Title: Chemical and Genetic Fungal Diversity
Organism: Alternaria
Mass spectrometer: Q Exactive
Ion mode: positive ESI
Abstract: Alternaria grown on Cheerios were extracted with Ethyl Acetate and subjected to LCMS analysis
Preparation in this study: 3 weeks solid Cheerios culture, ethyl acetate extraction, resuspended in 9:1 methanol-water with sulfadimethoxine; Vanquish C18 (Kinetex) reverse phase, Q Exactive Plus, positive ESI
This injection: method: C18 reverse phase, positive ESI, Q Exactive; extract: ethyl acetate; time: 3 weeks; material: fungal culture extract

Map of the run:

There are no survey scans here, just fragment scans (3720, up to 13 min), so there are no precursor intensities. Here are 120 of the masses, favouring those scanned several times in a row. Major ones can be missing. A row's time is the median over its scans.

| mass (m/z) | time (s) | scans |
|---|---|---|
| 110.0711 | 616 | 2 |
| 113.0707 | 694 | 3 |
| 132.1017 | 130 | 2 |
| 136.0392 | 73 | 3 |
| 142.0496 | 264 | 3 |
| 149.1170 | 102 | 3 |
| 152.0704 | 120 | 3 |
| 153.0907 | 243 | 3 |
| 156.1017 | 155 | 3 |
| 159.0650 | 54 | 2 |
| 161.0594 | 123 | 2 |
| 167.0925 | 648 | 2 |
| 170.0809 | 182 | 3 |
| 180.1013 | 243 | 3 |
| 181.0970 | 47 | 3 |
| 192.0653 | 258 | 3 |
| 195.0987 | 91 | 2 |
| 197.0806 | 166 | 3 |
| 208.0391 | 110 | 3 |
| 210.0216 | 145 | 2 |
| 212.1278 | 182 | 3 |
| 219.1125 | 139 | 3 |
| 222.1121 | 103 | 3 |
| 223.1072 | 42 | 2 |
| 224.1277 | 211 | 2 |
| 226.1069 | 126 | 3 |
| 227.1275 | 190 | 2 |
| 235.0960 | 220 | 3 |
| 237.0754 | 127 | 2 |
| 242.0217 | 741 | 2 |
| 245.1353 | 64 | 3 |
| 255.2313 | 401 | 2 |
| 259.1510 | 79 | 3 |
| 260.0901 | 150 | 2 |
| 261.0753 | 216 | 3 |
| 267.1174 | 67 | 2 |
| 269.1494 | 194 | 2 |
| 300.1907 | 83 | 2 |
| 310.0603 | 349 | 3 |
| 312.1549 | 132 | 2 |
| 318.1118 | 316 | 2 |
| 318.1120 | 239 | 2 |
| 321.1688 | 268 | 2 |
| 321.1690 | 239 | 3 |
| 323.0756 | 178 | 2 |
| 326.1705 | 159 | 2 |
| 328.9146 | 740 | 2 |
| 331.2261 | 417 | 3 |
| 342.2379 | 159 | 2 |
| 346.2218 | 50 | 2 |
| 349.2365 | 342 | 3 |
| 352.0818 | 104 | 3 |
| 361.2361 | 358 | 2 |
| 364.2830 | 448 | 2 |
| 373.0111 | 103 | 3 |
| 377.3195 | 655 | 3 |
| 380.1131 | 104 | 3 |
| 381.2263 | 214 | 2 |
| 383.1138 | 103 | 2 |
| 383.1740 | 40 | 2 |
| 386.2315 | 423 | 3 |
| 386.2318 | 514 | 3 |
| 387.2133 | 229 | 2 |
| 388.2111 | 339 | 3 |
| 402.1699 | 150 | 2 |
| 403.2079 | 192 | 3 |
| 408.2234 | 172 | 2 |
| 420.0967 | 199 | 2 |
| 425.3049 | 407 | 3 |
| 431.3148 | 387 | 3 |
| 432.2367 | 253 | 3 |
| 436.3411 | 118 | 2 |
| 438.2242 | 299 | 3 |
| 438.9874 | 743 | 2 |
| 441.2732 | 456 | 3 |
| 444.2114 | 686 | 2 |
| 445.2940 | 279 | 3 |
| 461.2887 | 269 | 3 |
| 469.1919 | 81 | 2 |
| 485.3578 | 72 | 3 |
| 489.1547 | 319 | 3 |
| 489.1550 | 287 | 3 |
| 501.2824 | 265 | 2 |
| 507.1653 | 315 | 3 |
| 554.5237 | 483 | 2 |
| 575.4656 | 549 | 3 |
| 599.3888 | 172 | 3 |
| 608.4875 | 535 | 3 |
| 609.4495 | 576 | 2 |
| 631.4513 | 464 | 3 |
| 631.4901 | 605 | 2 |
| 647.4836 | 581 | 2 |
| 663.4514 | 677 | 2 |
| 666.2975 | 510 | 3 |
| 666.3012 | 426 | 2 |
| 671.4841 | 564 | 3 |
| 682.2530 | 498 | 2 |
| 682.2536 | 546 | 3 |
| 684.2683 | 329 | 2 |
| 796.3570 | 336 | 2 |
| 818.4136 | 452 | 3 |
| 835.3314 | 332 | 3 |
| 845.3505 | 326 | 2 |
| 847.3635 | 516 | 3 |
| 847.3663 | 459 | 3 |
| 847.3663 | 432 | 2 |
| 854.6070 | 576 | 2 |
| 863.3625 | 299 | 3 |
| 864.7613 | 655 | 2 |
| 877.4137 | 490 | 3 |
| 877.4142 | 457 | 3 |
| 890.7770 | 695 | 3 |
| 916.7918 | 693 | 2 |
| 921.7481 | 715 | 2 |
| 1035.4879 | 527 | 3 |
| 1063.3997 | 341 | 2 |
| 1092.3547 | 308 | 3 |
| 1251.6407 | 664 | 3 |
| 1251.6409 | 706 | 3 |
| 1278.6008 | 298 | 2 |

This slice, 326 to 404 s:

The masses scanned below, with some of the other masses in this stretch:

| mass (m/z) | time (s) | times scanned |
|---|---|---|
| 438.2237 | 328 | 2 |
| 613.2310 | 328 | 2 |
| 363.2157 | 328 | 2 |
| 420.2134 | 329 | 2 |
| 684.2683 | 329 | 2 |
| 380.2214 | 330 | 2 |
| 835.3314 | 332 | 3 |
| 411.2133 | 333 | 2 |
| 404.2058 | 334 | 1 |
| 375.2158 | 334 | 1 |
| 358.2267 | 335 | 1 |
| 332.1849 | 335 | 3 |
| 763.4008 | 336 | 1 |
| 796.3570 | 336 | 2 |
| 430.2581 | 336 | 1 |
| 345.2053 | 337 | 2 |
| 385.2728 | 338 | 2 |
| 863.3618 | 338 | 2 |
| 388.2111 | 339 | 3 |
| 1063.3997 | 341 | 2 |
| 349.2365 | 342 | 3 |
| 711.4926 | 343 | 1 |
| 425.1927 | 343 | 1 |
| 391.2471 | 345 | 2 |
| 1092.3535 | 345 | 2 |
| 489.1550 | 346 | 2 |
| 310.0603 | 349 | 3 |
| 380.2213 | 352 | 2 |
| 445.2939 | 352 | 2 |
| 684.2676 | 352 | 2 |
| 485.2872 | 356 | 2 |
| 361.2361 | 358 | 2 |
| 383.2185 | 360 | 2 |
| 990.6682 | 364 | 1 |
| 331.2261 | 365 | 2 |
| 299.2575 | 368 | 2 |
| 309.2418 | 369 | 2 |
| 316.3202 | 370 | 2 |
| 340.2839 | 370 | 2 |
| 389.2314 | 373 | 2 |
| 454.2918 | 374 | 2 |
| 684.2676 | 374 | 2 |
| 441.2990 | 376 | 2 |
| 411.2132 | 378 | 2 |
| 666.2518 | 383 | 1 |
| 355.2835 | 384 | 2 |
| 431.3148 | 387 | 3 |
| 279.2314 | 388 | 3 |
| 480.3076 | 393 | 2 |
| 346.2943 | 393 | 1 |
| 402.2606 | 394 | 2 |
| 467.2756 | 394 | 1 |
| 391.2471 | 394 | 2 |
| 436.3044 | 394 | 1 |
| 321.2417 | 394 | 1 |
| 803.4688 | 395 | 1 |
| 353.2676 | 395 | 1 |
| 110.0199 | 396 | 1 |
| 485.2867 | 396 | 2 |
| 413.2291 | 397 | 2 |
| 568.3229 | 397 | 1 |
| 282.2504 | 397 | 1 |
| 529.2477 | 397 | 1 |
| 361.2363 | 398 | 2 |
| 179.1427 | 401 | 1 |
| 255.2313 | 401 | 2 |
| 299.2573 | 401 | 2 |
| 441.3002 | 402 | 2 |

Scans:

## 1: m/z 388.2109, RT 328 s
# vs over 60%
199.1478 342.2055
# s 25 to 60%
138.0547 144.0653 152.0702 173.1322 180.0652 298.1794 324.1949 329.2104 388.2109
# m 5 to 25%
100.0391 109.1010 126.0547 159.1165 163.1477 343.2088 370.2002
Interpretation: Composition C22H30NO5+; not identified further. (p = 1.00).
Assigned peaks:
100.0391: C4H6NO2+
109.1010: C8H13+
126.0547: C6H8NO2+
138.0547: C7H8NO2+
144.0653: C6H10NO3+
152.0702: C8H10NO2+
159.1165: C12H15+
163.1477: C12H19+
173.1322: C13H17+
180.0652: C9H10NO3+
199.1478: C15H19+
298.1794: C19H24NO2+ loss of C3H6O3
324.1949: C21H26NO2+ loss of CH2O2 + H2O
329.2104: C21H29O3+ loss of CHNO2
342.2055: C21H28NO3+ loss of CH2O2
370.2002: C22H28NO4+ loss of H2O
388.2109: C22H30NO5+ precursor

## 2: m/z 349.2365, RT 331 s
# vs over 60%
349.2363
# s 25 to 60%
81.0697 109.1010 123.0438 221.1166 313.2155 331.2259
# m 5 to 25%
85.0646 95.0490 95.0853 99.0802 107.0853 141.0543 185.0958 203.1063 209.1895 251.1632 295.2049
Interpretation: Composition C21H33O4+; not identified further. (p = 1.00). Likely class: Prenol lipids.
Assigned peaks:
81.0697: C6H9+
85.0646: C5H9O+
95.0490: C6H7O+
95.0853: C7H11+
99.0802: C6H11O+
107.0853: C8H11+
109.1010: C8H13+
123.0438: C7H7O2+
141.0543: C7H9O3+
185.0958: C13H13O+
203.1063: C13H15O2+
209.1895: C14H25O+
221.1166: C13H17O3+
251.1632: C15H23O3+ loss of C6H10O
295.2049: C21H27O+ loss of 3 H2O
313.2155: C21H29O2+ loss of 2 H2O
331.2259: C21H31O3+ loss of H2O
349.2363: C21H33O4+ precursor

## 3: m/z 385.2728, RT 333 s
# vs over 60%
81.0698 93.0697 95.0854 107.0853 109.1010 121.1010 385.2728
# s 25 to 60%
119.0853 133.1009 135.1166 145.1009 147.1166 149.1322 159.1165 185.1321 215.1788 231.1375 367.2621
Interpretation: Composition C25H37O3+; not identified further. (p = 1.00). Likely class: Prenol lipids.
Assigned peaks:
81.0698: C6H9+
93.0697: C7H9+
95.0854: C7H11+
107.0853: C8H11+
109.1010: C8H13+
119.0853: C9H11+
121.1010: C9H13+
133.1009: C10H13+
135.1166: C10H15+
145.1009: C11H13+
147.1166: C11H15+
149.1322: C11H17+
159.1165: C12H15+
185.1321: C14H17+
215.1788: C16H23+
231.1375: C15H19O2+
367.2621: C25H35O2+ loss of H2O
385.2728: C25H37O3+ precursor

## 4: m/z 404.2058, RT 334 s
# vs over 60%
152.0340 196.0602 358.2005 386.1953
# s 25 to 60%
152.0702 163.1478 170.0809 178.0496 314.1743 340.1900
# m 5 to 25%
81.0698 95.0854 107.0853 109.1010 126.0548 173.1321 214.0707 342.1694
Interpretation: Composition C22H30NO6+; not identified further. (p = 1.00).
Assigned peaks:
81.0698: C6H9+
95.0854: C7H11+
107.0853: C8H11+
109.1010: C8H13+
126.0548: C6H8NO2+
152.0340: C7H6NO3+
152.0702: C8H10NO2+
163.1478: C12H19+
170.0809: C8H12NO3+
173.1321: C13H17+
178.0496: C9H8NO3+
196.0602: C9H10NO4+
214.0707: C9H12NO5+
314.1743: C19H24NO3+ loss of C3H6O3
340.1900: C21H26NO3+ loss of CH2O2 + H2O
342.1694: C20H24NO4+ loss of C2H6O2
358.2005: C21H28NO4+ loss of CH2O2
386.1953: C22H28NO5+ loss of H2O

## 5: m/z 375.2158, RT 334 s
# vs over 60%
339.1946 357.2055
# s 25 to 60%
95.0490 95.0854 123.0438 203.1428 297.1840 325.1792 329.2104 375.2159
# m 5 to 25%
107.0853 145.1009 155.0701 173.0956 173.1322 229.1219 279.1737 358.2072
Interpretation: Composition C22H31O5+; not identified further. (p = 1.00). Likely class: Prenol lipids.
Assigned peaks:
95.0490: C6H7O+
95.0854: C7H11+
107.0853: C8H11+
123.0438: C7H7O2+
145.1009: C11H13+
155.0701: C8H11O3+
173.0956: C12H13O+
173.1322: C13H17+
203.1428: C14H19O+
229.1219: C15H17O2+
279.1737: C20H23O+
297.1840: C20H25O2+ loss of C2H6O3
325.1792: C21H25O3+
329.2104: C21H29O3+ loss of CH2O2
339.1946: C22H27O3+ loss of 2 H2O
357.2055: C22H29O4+ loss of H2O
375.2159: C22H31O5+ precursor

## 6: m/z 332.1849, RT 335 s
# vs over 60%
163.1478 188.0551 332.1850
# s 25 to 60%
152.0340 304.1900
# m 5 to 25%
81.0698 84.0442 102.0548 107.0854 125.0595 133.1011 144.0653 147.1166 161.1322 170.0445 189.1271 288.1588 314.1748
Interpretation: Composition C19H26NO4+; not identified further. (p = 1.00).
Assigned peaks:
81.0698: C6H9+
84.0442: C4H6NO+
102.0548: C4H8NO2+
107.0854: C8H11+
125.0595: C7H9O2+
133.1011: C10H13+
144.0653: C6H10NO3+
147.1166: C11H15+
152.0340: C7H6NO3+
161.1322: C12H17+
163.1478: C12H19+
170.0445: C7H8NO4+
189.1271: C13H17O+
288.1588: C17H22NO3+ loss of C2H4O
304.1900: C18H26NO3+ loss of CO
314.1748: C19H24NO3+ loss of H2O
332.1850: C19H26NO4+ precursor

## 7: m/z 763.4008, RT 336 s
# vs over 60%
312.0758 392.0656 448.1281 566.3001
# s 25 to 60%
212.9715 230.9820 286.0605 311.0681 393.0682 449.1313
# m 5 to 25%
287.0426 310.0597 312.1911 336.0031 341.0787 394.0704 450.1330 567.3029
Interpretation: No confident formula. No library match.

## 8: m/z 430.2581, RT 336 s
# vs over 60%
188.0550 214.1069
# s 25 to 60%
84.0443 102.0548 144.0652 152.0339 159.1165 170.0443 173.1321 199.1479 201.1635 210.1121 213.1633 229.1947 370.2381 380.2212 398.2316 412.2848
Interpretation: Likely formula C25H35NO5 ([M+H]+, ion C25H36NO5+). (p = 0.92).
Assigned peaks:
84.0443: C4H6NO+
102.0548: C4H8NO2+
144.0652: C6H10NO3+
152.0339: C7H6NO3+
159.1165: C12H15+
170.0443: C7H8NO4+
173.1321: C13H17+
188.0550: C7H10NO5+
199.1479: C15H19+
201.1635: C15H21+
210.1121: C11H16NO3+
213.1633: C16H21+
214.1069: C10H16NO4+
229.1947: C17H25+
370.2381: C23H32NO3+ loss of C2H4O2
380.2212: C24H30NO3+
398.2316: C24H32NO4+ loss of CH4O

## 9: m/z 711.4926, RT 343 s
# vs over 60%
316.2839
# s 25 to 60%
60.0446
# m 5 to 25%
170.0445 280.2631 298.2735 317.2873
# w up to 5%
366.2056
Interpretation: By mass alone: 170.0445 C7H8NO4+, 60.0446 C2H6NO+. Candidate ion formulas, none certain: C42H67N2O7+, score 0.31. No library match.

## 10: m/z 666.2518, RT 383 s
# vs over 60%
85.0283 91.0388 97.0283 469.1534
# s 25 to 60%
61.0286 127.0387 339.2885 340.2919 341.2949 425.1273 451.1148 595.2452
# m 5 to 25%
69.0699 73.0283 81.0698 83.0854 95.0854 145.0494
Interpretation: By mass alone: 145.0494 C6H9O4+, 127.0387 C6H7O3+, 97.0283 C5H5O2+, 95.0854 C7H11+, 91.0388 C3H7O3+, 85.0283 C4H5O2+, 83.0854 C6H11+, 81.0698 C6H9+, 73.0283 C3H5O2+, 69.0699 C5H9+, 61.0286 C2H5O2+. No confident formula. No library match.

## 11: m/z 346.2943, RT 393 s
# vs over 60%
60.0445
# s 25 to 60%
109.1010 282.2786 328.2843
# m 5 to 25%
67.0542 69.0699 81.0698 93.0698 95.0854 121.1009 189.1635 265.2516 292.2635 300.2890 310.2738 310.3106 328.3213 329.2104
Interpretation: [M+H]+ of C19H39NO4; a weak lead is N-[(2S,3S,4R)-1,3,4-trihydroxyoctadecan-2-yl]formamide, CCCCCCCCCCCCCCC(O)C(O)C(CO)NC=O or something close to it. (p = 0.50).
Assigned peaks:
60.0445: C2H6NO+
67.0542: C5H7+
69.0699: C5H9+
81.0698: C6H9+
93.0698: C7H9+
95.0854: C7H11+
109.1010: C8H13+
121.1009: C9H13+
189.1635: C14H21+
265.2516: C18H33O+
282.2786: C18H36NO+ loss of CH2O2 + H2O
292.2635: C19H34NO+ loss of 3 H2O
300.2890: C18H38NO2+ loss of CH2O2
310.2738: C19H36NO2+ loss of 2 H2O
328.2843: C19H38NO3+ loss of H2O
Candidates for C19H39NO4 [M+H]+, with the chance of each:
0.11 N-[(2S,3S,4R)-1,3,4-trihydroxyoctadecan-2-yl]formamide, CCCCCCCCCCCCCCC(O)C(O)C(CO)NC=O
0.89 something else

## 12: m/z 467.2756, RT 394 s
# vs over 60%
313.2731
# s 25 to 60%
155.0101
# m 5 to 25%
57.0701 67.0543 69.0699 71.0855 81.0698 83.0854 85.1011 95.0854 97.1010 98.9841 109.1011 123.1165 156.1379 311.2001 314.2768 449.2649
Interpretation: Tentative composition C22H44O8P+. (p = 0.68). Likely class: Glycerophospholipids.
Assigned peaks:
57.0701: C4H9+
67.0543: C5H7+
69.0699: C5H9+
71.0855: C5H11+
81.0698: C6H9+
83.0854: C6H11+
85.1011: C6H13+
95.0854: C7H11+
97.1010: C7H13+
98.9841: H4O4P+
109.1011: C8H13+
123.1165: C9H15+
155.0101: C3H8O5P+
313.2731: C19H37O3+
449.2649: C22H42O7P+ loss of H2O

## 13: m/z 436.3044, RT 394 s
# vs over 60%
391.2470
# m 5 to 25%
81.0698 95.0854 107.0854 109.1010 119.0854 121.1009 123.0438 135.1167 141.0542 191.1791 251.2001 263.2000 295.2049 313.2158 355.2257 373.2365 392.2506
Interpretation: Likely formula C25H38O5 ([M+NH4]+, ion C25H42NO5+). (p = 0.77).
Assigned peaks:
81.0698: C6H9+
95.0854: C7H11+
107.0854: C8H11+
109.1010: C8H13+
119.0854: C9H11+
121.1009: C9H13+
123.0438: C7H7O2+
135.1167: C10H15+
141.0542: C7H9O3+
191.1791: C14H23+
251.2001: C16H27O2+
263.2000: C17H27O2+
355.2257: C23H31O3+
373.2365: C23H33O4+
391.2470: C23H35O5+ loss of C2H7N

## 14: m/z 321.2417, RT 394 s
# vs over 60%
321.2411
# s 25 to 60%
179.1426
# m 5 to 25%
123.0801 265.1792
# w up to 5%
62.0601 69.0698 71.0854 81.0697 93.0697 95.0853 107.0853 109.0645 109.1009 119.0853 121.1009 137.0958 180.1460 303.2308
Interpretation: Tentatively the lipid FA 20:4;O (C20H32O3, [M+H]+). (p = 0.53).
Assigned peaks:
69.0698: C5H9+
71.0854: C5H11+
81.0697: C6H9+
93.0697: C7H9+
95.0853: C7H11+
107.0853: C8H11+
109.0645: C7H9O+
109.1009: C8H13+
119.0853: C9H11+
121.1009: C9H13+
123.0801: C8H11O+
137.0958: C9H13O+
179.1426: C12H19O+
265.1792: C16H25O3+ loss of C4H8
303.2308: C20H31O2+ loss of H2O
321.2411: C20H33O3+ precursor

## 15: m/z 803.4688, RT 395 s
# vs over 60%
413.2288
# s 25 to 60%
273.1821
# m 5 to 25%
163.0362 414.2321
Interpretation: Tentative composition C46H68NaO10+. (p = 0.67).
Assigned peaks:
163.0362: C7H8NaO3+
273.1821: C16H26NaO2+
413.2288: C23H34NaO5+

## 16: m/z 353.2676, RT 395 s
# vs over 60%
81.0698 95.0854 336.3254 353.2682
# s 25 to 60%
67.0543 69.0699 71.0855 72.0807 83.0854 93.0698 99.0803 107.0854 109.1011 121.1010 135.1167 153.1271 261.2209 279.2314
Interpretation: Tentatively the lipid MG 18:2;O (C21H38O5, [M+H-H2O]+). (p = 0.52).
Assigned peaks:
67.0543: C5H7+
69.0699: C5H9+
71.0855: C5H11+
81.0698: C6H9+
83.0854: C6H11+
93.0698: C7H9+
95.0854: C7H11+
99.0803: C6H11O+
107.0854: C8H11+
109.1011: C8H13+
121.1010: C9H13+
135.1167: C10H15+
153.1271: C10H17O+
261.2209: C18H29O+ loss of C3H8O3
279.2314: C18H31O2+ loss of C3H6O2
353.2682: C21H37O4+ precursor

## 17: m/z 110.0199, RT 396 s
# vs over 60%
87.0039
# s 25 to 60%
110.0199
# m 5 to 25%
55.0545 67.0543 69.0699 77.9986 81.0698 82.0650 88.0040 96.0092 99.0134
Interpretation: No confident formula. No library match.

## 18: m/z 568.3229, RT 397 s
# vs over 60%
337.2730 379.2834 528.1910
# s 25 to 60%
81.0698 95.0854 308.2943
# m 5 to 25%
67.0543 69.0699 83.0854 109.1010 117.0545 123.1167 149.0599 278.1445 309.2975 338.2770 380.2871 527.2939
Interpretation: By mass alone: 123.1167 C9H15+, 117.0545 C5H9O3+, 109.1010 C8H13+, 95.0854 C7H11+, 83.0854 C6H11+, 81.0698 C6H9+, 69.0699 C5H9+, 67.0543 C5H7+. No confident formula. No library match.

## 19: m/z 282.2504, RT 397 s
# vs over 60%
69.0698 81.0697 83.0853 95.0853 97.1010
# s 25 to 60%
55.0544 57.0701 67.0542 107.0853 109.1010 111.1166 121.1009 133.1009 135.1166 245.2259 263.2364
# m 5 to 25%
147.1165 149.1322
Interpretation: Composition C18H33O2+; not identified further. The selected precursor is its M+1 isotope peak. (p = 0.96)

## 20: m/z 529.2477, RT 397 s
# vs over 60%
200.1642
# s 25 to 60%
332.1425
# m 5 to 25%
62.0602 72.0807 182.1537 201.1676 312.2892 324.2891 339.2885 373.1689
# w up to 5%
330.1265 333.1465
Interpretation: By mass alone: 72.0807 C4H10N+, 62.0602 C2H8NO+. No confident formula. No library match.

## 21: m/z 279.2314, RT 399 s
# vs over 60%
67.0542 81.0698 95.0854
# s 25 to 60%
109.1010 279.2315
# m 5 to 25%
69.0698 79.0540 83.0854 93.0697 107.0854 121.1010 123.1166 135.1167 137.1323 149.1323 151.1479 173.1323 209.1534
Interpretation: Composition C18H31O2+; not identified further. (p = 1.00). Likely class: Fatty Acyls.
Assigned peaks:
67.0542: C5H7+
69.0698: C5H9+
79.0540: C6H7+
81.0698: C6H9+
83.0854: C6H11+
93.0697: C7H9+
95.0854: C7H11+
107.0854: C8H11+
109.1010: C8H13+
121.1010: C9H13+
123.1166: C9H15+
135.1167: C10H15+
137.1323: C10H17+
149.1323: C11H17+
151.1479: C11H19+
209.1534: C13H21O2+ loss of C5H10
279.2315: C18H31O2+ precursor

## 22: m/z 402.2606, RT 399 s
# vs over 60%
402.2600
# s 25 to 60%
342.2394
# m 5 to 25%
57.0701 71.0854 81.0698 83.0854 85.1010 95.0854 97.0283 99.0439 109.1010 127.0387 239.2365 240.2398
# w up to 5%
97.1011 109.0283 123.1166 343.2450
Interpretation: Tentative composition C22H37NNaO4+. This scan alone may not settle the call. (p = 0.76).
Assigned peaks:
57.0701: C4H9+
71.0854: C5H11+
81.0698: C6H9+
83.0854: C6H11+
85.1010: C6H13+
95.0854: C7H11+
97.0283: C5H5O2+
97.1011: C7H13+
99.0439: C5H7O2+
109.0283: C6H5O2+
109.1010: C8H13+
123.1166: C9H15+
127.0387: C6H7O3+
239.2365: C16H31O+
342.2394: C20H33NNaO2+ loss of C2H4O2
402.2600: C22H37NNaO4+ precursor

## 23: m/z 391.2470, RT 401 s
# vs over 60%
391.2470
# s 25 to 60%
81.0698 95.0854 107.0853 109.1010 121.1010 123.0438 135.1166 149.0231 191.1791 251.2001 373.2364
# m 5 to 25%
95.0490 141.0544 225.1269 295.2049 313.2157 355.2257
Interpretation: Composition C23H35O5+; not identified further. (p = 1.00). Likely class: Prenol lipids.
Assigned peaks:
81.0698: C6H9+
95.0490: C6H7O+
95.0854: C7H11+
107.0853: C8H11+
109.1010: C8H13+
121.1010: C9H13+
123.0438: C7H7O2+
135.1166: C10H15+
141.0544: C7H9O3+
149.0231: C8H5O3+
191.1791: C14H23+
251.2001: C16H27O2+
295.2049: C21H27O+
313.2157: C21H29O2+ loss of C2H6O3
355.2257: C23H31O3+ loss of 2 H2O
373.2364: C23H33O4+ loss of H2O
391.2470: C23H35O5+ precursor

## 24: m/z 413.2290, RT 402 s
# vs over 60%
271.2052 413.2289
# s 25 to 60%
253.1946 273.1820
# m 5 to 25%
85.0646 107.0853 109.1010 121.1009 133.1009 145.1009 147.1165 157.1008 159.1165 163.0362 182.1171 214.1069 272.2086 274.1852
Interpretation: Likely formula C23H34O5 ([M+Na]+, ion C23H34NaO5+). (p = 0.77).
Assigned peaks:
85.0646: C5H9O+
107.0853: C8H11+
109.1010: C8H13+
121.1009: C9H13+
133.1009: C10H13+
145.1009: C11H13+
147.1165: C11H15+
157.1008: C12H13+
159.1165: C12H15+
163.0362: C7H8NaO3+
253.1946: C19H25+
271.2052: C19H27O+
273.1820: C16H26NaO2+
413.2289: C23H34NaO5+ precursor

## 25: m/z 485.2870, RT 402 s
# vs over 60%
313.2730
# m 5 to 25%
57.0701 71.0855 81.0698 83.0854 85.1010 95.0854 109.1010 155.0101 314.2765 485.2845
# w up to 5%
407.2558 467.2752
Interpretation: [M+H]+ of C22H45O9P. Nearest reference: LPG 16:0; the fit is partial. (lysophosphatidylglycerol).
Assigned peaks:
109.1010: C8H13+
155.0101: C3H8O5P+
313.2730: C19H37O3+
485.2845: C22H46O9P+ precursor

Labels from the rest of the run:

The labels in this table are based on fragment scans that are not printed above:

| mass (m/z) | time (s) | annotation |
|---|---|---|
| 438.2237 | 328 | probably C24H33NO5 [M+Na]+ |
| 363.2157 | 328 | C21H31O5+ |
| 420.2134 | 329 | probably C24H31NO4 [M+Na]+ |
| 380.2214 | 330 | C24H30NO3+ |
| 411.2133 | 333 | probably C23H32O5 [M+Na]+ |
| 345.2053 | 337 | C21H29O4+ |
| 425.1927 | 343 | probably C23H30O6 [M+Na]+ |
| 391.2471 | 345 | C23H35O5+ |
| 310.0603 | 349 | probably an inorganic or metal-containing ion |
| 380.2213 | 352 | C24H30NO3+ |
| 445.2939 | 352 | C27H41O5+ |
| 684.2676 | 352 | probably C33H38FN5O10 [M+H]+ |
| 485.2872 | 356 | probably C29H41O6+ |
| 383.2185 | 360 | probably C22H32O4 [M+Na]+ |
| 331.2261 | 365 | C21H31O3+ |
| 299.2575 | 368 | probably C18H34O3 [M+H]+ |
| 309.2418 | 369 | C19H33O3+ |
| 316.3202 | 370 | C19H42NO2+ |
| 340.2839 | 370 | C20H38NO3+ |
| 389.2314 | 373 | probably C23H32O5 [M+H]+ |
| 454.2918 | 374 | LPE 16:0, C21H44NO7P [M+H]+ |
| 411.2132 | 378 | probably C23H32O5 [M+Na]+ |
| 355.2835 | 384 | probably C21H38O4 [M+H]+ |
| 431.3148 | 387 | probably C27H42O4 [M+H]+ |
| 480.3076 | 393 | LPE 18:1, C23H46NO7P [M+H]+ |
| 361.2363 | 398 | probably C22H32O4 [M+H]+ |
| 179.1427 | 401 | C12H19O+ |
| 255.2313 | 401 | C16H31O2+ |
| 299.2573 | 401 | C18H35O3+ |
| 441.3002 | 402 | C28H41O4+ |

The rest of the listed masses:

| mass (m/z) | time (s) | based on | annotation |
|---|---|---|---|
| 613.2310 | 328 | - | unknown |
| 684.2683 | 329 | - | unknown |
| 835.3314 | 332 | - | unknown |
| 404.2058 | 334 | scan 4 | C22H30NO6+ |
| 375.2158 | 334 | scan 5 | C22H31O5+ |
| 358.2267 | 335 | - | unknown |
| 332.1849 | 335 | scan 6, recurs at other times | C19H26NO4+ (perhaps background, or a peak's tail) |
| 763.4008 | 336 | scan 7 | unknown |
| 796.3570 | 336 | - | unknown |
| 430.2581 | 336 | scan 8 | probably C25H35NO5 [M+H]+ |
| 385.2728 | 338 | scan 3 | C25H37O3+ |
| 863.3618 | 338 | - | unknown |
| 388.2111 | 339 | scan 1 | C22H30NO5+ |
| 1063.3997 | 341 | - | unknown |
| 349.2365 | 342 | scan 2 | C21H33O4+ |
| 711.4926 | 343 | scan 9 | unknown |
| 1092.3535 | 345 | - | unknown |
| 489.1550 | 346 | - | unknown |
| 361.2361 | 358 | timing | probably [M+H]+ of the molecule that gives 383.2185 (C22H32O4) |
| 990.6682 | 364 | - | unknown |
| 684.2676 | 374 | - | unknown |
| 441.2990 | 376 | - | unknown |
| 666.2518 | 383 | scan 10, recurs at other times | unknown (perhaps background, or a peak's tail) |
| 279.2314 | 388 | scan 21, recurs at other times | C18H31O2+ (perhaps background, or a peak's tail) |
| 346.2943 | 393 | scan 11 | tentatively N-[(2S,3S,4R)-1,3,4-trihydroxyoctadecan-2-yl]formamide or an isomer, C19H39NO4 [M+H]+ |
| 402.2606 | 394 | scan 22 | tentatively C22H37NNaO4+ |
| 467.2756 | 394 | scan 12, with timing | probably [M+H-H2O]+ of the molecule that gives 485.2867 (tentatively LPG 16:0 or an isomer) |
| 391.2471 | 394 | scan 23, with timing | probably [M+H]+ of the molecule that gives 413.2291 (C23H34O5) |
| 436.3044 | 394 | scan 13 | probably C25H38O5 [M+NH4]+ |
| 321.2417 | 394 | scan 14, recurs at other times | tentatively FA 20:4;O, C20H32O3 [M+H]+ (perhaps background, or a peak's tail) |
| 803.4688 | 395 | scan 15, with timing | probably [2M+Na]+ of the molecule that gives 413.2291 (C23H34O5) |
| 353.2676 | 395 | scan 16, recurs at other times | tentatively MG 18:2;O, C21H38O5 [M+H-H2O]+ (perhaps background, or a peak's tail) |
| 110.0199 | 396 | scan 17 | unknown |
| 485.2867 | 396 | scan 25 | tentatively LPG 16:0 or an isomer, C22H45O9P [M+H]+ |
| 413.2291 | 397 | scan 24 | probably C23H34O5 [M+Na]+ |
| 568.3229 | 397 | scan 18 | unknown |
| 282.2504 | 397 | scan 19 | perhaps an isotope peak of C18H33O2+ |
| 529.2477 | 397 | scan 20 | unknown |

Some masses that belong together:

- At 360 s, 2 masses probably come from one molecule, C22H32O4: 383.2185 [M+Na]+ and 361.2361 [M+H]+.
- At 396 s, 2 masses probably come from one molecule, tentatively LPG 16:0 or an isomer (C22H45O9P): 485.2867 [M+H]+ and 467.2756 [M+H-H2O]+.
- At 397 s, 3 masses probably come from one molecule, C23H34O5: 413.2291 [M+Na]+, 391.2471 [M+H]+ and 803.4688 [2M+Na]+.